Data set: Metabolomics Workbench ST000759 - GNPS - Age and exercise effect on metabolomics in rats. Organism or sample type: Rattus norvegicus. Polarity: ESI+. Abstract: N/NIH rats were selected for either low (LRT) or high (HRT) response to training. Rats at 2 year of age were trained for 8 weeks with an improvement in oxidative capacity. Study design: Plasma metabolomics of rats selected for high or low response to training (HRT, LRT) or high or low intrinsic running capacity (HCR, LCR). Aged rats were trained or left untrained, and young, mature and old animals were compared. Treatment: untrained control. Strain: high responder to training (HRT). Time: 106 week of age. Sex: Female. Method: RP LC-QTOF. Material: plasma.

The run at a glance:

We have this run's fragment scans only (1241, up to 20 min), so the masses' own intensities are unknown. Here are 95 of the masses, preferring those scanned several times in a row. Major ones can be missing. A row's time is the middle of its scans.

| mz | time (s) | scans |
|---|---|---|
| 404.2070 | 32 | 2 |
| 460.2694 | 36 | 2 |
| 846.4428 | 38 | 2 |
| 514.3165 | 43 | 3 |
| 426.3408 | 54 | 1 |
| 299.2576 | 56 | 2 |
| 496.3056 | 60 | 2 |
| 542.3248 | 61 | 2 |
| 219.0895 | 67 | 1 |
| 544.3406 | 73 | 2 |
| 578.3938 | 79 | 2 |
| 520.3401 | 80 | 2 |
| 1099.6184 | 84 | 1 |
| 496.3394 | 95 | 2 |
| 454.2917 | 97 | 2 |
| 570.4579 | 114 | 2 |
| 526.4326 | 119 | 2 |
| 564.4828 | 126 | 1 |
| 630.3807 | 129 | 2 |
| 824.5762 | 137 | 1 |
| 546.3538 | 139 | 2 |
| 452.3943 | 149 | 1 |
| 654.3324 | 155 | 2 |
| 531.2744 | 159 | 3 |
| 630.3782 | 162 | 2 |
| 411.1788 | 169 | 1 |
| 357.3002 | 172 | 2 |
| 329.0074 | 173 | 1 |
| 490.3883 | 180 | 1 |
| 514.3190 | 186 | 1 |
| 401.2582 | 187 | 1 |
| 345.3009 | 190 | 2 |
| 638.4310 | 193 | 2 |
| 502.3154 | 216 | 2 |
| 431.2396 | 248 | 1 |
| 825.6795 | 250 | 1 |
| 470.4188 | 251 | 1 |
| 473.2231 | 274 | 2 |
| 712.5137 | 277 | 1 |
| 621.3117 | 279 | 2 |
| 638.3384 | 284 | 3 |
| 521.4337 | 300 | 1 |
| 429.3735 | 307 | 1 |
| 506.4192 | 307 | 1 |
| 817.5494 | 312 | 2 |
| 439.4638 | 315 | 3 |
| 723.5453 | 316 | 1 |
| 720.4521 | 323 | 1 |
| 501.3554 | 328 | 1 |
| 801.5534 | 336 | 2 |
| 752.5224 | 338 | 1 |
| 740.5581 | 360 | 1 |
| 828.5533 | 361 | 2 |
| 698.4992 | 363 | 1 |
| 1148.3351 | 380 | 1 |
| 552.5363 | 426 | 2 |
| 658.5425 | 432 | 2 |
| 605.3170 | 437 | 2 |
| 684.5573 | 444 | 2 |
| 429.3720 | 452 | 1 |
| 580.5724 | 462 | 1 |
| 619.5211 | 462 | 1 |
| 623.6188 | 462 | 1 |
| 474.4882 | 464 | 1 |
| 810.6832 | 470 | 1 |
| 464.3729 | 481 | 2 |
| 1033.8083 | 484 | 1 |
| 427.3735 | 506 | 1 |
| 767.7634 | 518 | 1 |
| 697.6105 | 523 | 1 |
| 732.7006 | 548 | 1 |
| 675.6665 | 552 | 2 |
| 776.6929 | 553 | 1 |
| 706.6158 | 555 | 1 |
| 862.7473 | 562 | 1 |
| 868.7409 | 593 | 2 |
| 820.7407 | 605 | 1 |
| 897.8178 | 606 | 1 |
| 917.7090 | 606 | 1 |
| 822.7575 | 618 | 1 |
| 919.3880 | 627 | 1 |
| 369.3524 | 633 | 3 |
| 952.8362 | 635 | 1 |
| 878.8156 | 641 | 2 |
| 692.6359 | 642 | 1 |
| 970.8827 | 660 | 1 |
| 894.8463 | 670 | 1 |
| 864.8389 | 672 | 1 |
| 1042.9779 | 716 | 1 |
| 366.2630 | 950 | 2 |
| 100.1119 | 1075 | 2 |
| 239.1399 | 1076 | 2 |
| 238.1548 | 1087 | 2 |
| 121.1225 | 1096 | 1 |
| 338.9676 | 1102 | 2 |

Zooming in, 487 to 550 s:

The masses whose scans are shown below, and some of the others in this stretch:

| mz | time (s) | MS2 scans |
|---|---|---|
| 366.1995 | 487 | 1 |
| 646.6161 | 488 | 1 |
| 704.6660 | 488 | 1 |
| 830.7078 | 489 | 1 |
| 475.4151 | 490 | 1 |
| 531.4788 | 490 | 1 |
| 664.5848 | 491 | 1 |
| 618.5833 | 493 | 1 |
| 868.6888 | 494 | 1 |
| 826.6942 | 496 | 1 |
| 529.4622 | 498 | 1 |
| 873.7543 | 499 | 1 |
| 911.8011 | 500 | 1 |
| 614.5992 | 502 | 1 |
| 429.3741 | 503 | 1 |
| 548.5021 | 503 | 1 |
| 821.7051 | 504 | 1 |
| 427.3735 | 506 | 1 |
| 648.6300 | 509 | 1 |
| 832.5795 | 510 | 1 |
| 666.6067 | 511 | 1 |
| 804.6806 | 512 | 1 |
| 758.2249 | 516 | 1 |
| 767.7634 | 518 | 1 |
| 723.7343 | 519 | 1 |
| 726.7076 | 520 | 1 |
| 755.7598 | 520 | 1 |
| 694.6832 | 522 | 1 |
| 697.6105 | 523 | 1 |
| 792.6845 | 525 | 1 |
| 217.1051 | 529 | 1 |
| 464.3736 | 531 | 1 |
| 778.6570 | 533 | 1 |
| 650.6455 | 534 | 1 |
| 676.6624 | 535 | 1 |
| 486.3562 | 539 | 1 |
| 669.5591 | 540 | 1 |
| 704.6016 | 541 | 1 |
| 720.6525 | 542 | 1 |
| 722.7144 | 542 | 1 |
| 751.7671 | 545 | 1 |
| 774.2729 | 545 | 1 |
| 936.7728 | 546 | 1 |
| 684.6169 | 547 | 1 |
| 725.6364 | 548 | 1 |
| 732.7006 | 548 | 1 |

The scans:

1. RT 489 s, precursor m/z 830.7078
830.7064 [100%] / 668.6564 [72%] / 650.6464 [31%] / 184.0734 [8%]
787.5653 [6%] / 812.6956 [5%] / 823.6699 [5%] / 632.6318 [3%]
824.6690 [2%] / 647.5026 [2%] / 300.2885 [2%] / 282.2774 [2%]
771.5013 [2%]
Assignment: Ion C48H96NO9+, likely [M+H]+ of C48H95NO9; structure open.
Assigned peaks: 632.6318 C42H82NO2+ (loss of C6H14O7) | 650.6464 C42H84NO3+ (loss of C6H12O6) | 668.6564 C42H86NO4+ (loss of C6H10O5) | 812.6956 C48H94NO8+ (loss of H2O) | 830.7064 C48H96NO9+ (precursor)

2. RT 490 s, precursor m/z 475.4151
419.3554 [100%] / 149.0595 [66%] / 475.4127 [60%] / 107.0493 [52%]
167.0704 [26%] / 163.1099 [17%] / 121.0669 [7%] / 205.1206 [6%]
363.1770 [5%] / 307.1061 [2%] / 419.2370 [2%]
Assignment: Ion C31H55O3+, likely [M+H]+ of C31H54O3; structure open. This scan alone may not settle the call.
Possible structures for C31H54O3 [M+H]+ (probability): 0.41 octadecyl 3-(3-tert-butyl-4-hydroxyphenyl)propanoate, CCCCCCCCCCCCCCCCCCOC(=O)CCc1ccc(O)c(C(C)(C)C)c1 | 0.09 tetradecyl 3-(3,5-ditert-butyl-4-hydroxyphenyl)propanoate, CCCCCCCCCCCCCCOC(=O)CCc1cc(C(C)(C)C)c(O)c(C(C)(C)C)c1 | 0.06 octadecyl 3-(3-butan-2-yl-4-hydroxyphenyl)propanoate, CCCCCCCCCCCCCCCCCCOC(=O)CCc1ccc(O)c(C(C)CC)c1 | 0.05 octadecyl 3-(2-tert-butyl-4-hydroxyphenyl)propanoate, CCCCCCCCCCCCCCCCCCOC(=O)CCc1ccc(O)cc1C(C)(C)C | 0.03 CC(C)CCCCCCCCCCCOC(=O)CCc1cc(C(C)(C)C)c(O)c(C(C)(C)C)c1 | 0.36 other
Assigned peaks: 107.0493 C7H7O+ | 149.0595 C9H9O2+ | 167.0704 C9H11O3+ | 475.4127 C31H55O3+ (precursor)

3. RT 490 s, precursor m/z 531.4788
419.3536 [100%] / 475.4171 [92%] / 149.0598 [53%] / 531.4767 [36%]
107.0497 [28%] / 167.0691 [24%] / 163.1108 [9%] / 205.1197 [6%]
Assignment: [M+H]+ of C35H62O3; probably Irganox 1076, CCCCCCCCCCCCCCCCCCOC(=O)CCc1cc(C(C)(C)C)c(O)c(C(C)(C)C)c1 or a near isomer.
Assigned peaks: 107.0497 C7H7O+ | 149.0598 C9H9O2+ | 163.1108 C11H15O+ | 419.3536 C27H47O3+ (loss of C8H16) | 475.4171 C31H55O3+ (loss of C4H8) | 531.4767 C35H63O3+ (precursor)

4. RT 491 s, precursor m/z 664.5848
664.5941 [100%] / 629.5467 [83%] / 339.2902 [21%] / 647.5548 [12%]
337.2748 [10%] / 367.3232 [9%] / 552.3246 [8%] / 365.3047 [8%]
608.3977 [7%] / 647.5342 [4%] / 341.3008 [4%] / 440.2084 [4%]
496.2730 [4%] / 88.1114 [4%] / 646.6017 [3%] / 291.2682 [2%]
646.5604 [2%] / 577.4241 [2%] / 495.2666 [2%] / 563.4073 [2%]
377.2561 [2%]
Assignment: Neutral losses: NH3 to 647.5548, H2O + NH3 to 629.5467. Candidate ion formulas, none certain: C41H78NO5+ 0.33; C39H79NNaO5+ 0.13. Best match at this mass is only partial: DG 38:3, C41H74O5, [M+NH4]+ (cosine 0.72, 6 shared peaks).

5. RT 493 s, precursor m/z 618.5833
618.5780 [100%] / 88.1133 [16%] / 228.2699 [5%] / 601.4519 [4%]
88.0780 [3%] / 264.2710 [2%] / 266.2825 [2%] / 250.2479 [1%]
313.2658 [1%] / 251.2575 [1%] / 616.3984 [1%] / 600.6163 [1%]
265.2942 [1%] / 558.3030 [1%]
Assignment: Ion formula probably C38H77NNaO3+. Another ion of the same compound would help confirm this.

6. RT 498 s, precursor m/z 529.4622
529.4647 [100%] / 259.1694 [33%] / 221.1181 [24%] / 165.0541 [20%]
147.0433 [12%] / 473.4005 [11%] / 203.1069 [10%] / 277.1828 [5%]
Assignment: [M+H]+ of C35H60O3; a weak lead is CCCCCCCCCCCCCCCCCCOC(=O)C=Cc1cc(C(C)(C)C)c(O)c(C(C)(C)C)c1 or something close to it.
Assigned peaks: 147.0433 C9H7O2+ | 165.0541 C9H9O3+ | 203.1069 C13H15O2+ | 221.1181 C13H17O3+ | 259.1694 C17H23O2+ | 473.4005 C31H53O3+ (loss of C4H8) | 529.4647 C35H61O3+ (precursor)

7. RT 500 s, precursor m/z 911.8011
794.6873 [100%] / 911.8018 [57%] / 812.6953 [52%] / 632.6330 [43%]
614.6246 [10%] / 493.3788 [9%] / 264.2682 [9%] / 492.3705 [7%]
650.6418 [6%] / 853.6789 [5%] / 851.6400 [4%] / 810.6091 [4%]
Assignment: Tentatively the lipid HexCer 48:2;O2 (C54H103NO8, [M+NH4]+).
Assigned peaks: 264.2682 C18H34N+ | 492.3705 C29H50NO5+ | 493.3788 C32H49N2O2+ | 614.6246 C42H80NO+ | 632.6330 C42H82NO2+ | 650.6418 C42H84NO3+ | 794.6873 C48H92NO7+ (loss of C6H15NO) | 812.6953 C48H94NO8+ (loss of C6H13N) | 911.8018 C54H107N2O8+ (precursor)

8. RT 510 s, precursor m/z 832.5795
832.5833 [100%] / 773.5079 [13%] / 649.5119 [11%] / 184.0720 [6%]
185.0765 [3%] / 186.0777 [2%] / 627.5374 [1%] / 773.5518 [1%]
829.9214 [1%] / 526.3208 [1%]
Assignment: Ion C46H84NNaO8P+, likely [M+Na]+ of C46H84NO8P; structure open.
Assigned peaks: 627.5374 C41H71O4+ | 773.5079 C43H75NaO8P+ (loss of C3H9N) | 773.5518 C46H78O7P+ | 832.5833 C46H84NNaO8P+ (precursor)

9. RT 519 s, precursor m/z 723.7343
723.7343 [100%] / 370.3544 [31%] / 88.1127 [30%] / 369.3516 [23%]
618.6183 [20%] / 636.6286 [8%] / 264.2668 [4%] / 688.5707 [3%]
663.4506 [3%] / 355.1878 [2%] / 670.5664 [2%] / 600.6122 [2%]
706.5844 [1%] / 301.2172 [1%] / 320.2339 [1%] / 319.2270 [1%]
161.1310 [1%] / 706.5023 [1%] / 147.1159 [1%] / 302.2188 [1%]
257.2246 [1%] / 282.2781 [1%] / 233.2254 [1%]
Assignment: Small ions: 88.1127 C5H14N+. Candidate ion formulas, none certain: C46H95N2O3+ 0.31. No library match.

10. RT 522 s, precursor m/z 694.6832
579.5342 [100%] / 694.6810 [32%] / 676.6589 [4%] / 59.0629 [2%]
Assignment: Likely inorganic or metal-containing ion.

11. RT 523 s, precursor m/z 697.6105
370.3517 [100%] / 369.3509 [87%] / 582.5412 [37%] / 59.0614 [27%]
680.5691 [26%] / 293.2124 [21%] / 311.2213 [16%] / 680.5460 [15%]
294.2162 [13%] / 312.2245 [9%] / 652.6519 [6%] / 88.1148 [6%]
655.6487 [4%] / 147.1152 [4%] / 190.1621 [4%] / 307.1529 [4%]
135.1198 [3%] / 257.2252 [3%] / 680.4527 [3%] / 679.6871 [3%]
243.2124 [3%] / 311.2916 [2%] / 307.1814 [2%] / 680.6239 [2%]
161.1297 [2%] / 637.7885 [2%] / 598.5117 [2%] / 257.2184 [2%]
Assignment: Likely inorganic or metal-containing ion. This scan alone may not settle the call.

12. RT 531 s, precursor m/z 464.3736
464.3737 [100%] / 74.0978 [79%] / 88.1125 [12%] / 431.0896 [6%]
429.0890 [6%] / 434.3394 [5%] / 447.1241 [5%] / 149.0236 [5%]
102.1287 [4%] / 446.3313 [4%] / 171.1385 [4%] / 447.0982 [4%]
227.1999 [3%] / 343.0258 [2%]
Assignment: Small ions: 102.1287 C6H16N+, 88.1125 C5H14N+. Formula: undetermined. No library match.

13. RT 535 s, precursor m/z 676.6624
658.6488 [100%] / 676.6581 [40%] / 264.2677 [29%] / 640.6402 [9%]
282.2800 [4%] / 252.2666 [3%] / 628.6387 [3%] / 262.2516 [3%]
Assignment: Tentatively the lipid Cer 44:2;O2 (C44H85NO3, [M+H]+).
Assigned peaks: 264.2677 C18H34N+ | 282.2800 C18H36NO+ | 640.6402 C44H82NO+ (loss of 2 H2O) | 658.6488 C44H84NO2+ (loss of H2O) | 676.6581 C44H86NO3+ (precursor)

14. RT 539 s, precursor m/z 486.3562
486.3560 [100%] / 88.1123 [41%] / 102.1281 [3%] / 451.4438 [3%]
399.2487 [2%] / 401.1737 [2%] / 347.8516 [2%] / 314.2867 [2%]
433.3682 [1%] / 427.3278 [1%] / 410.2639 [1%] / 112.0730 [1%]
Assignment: Ion formula probably C28H49NNaO4+. Likely class: Steroids and steroid derivatives. Another ion of the same compound would help confirm this.
Assigned peaks: 88.1123 C5H14N+ | 102.1281 C6H16N+ | 399.2487 C23H36NaO4+ (loss of C5H13N) | 486.3560 C28H49NNaO4+ (precursor)

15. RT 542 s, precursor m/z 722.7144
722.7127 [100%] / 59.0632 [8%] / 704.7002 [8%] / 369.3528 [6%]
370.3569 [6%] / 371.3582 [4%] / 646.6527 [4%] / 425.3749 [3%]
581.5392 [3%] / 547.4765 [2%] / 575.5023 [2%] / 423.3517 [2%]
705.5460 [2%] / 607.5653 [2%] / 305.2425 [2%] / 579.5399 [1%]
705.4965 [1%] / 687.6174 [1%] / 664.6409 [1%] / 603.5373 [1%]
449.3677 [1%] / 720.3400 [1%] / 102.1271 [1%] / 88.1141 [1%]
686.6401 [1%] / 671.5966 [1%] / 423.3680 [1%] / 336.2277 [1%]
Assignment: Neutral losses: H2O to 704.7002. Small ions: 102.1271 C6H16N+. Formula: undetermined. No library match.

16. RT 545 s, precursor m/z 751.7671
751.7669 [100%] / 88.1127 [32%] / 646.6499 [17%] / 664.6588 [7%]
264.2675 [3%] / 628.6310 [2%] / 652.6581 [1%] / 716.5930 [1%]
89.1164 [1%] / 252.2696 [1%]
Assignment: Small ions: 88.1127 C5H14N+. Candidate ion formulas, none certain: C48H99N2O3+ 0.21. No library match.

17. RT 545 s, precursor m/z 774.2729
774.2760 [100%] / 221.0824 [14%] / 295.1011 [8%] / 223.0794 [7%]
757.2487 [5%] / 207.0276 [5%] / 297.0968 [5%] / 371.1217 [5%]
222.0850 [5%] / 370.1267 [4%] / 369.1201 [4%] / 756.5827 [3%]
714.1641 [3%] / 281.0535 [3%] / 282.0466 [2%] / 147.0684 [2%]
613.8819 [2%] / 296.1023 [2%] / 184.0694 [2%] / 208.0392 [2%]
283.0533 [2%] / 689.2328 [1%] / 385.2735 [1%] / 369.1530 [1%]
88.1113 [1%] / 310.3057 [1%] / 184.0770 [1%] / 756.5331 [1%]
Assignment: Neutral losses: NH3 to 757.2487. Small ions: 88.1113 C5H14N+. Formula: undetermined. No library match.

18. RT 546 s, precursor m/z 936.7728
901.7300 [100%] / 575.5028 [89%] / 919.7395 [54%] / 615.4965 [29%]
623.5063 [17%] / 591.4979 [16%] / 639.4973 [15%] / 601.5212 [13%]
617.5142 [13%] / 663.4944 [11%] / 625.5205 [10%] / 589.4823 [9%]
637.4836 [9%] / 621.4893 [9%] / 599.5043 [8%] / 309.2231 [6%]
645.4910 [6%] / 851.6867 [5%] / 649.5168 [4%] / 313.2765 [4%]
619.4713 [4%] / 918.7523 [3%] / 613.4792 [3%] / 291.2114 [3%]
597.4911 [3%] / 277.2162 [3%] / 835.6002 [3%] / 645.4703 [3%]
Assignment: Ion formula probably C59H102NO7+.
Assigned peaks: 309.2231 C22H29O+ | 575.5028 C37H67O4+ | 589.4823 C37H65O5+ | 591.4979 C37H67O5+ | 599.5043 C39H67O4+ | 601.5212 C39H69O4+ | 615.4965 C39H67O5+ | 617.5142 C39H69O5+ | 621.4893 C41H65O4+ | 623.5063 C41H67O4+ | 625.5205 C41H69O4+ | 637.4836 C41H65O5+ | 639.4973 C41H67O5+ | 649.5168 C43H69O4+ | 663.4944 C43H67O5+ | 851.6867 C58H91O4+ | 901.7300 C59H97O6+ (loss of H2O + NH3) | 919.7395 C59H99O7+ (loss of NH3)

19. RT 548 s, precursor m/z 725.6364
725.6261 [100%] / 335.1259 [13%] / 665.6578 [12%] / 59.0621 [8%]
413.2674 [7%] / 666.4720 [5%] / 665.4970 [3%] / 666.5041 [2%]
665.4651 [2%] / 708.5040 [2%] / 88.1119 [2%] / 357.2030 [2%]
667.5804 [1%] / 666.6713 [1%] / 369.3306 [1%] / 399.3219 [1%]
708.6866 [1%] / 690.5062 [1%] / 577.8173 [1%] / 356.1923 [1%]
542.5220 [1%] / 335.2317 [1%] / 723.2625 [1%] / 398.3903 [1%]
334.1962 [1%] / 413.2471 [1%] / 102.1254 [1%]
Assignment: Ion formula probably C43H85N2O6+. Another ion of the same compound would help confirm this.

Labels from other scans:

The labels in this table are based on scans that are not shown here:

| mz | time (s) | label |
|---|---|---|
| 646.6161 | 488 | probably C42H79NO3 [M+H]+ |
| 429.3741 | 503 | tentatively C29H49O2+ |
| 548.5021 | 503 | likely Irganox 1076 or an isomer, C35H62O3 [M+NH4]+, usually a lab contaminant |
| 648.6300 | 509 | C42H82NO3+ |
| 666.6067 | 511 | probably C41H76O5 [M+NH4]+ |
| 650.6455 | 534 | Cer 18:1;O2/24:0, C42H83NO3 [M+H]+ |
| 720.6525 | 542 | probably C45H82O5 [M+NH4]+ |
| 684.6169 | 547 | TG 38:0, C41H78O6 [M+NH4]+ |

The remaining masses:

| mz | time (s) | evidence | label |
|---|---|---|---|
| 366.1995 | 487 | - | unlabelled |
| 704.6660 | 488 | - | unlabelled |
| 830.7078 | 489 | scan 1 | probably C48H95NO9 [M+H]+ |
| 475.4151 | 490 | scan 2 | probably C31H54O3 [M+H]+ |
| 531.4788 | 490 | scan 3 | likely Irganox 1076 or an isomer, C35H62O3 [M+H]+, usually a lab contaminant |
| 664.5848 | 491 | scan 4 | unlabelled |
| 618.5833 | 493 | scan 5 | tentatively C38H77NNaO3+ |
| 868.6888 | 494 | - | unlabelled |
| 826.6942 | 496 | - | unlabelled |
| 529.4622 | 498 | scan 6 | tentatively CCCCCCCCCCCCCCCCCCOC(=O)C=Cc1cc(C(C)(C)C)c(O)c(C(C)(C)C)c1 or an isomer, C35H60O3 [M+H]+, usually a lab contaminant |
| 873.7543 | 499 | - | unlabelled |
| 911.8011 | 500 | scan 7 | tentatively HexCer 48:2;O2, C54H103NO8 [M+NH4]+ |
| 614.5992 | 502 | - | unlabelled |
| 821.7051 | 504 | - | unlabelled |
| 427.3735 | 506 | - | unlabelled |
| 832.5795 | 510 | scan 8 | probably C46H84NO8P [M+Na]+ |
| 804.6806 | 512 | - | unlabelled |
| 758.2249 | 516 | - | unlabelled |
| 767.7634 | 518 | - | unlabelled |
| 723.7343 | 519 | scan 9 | unlabelled |
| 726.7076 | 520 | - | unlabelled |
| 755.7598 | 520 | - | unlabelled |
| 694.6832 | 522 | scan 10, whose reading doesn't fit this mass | unlabelled |
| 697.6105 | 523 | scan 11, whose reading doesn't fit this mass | unlabelled |
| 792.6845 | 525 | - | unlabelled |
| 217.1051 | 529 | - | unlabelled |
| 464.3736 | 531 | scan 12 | unlabelled |
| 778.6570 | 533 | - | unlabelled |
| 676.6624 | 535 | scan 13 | tentatively Cer 44:2;O2, C44H85NO3 [M+H]+ |
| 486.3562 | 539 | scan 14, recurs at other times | tentatively C28H49NNaO4+ (perhaps background, or a peak's tail) |
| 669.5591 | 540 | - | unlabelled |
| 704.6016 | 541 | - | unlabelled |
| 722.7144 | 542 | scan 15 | unlabelled |
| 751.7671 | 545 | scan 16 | unlabelled |
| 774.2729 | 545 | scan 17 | unlabelled |
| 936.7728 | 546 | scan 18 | tentatively C59H102NO7+ |
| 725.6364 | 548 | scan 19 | tentatively C43H85N2O6+ |
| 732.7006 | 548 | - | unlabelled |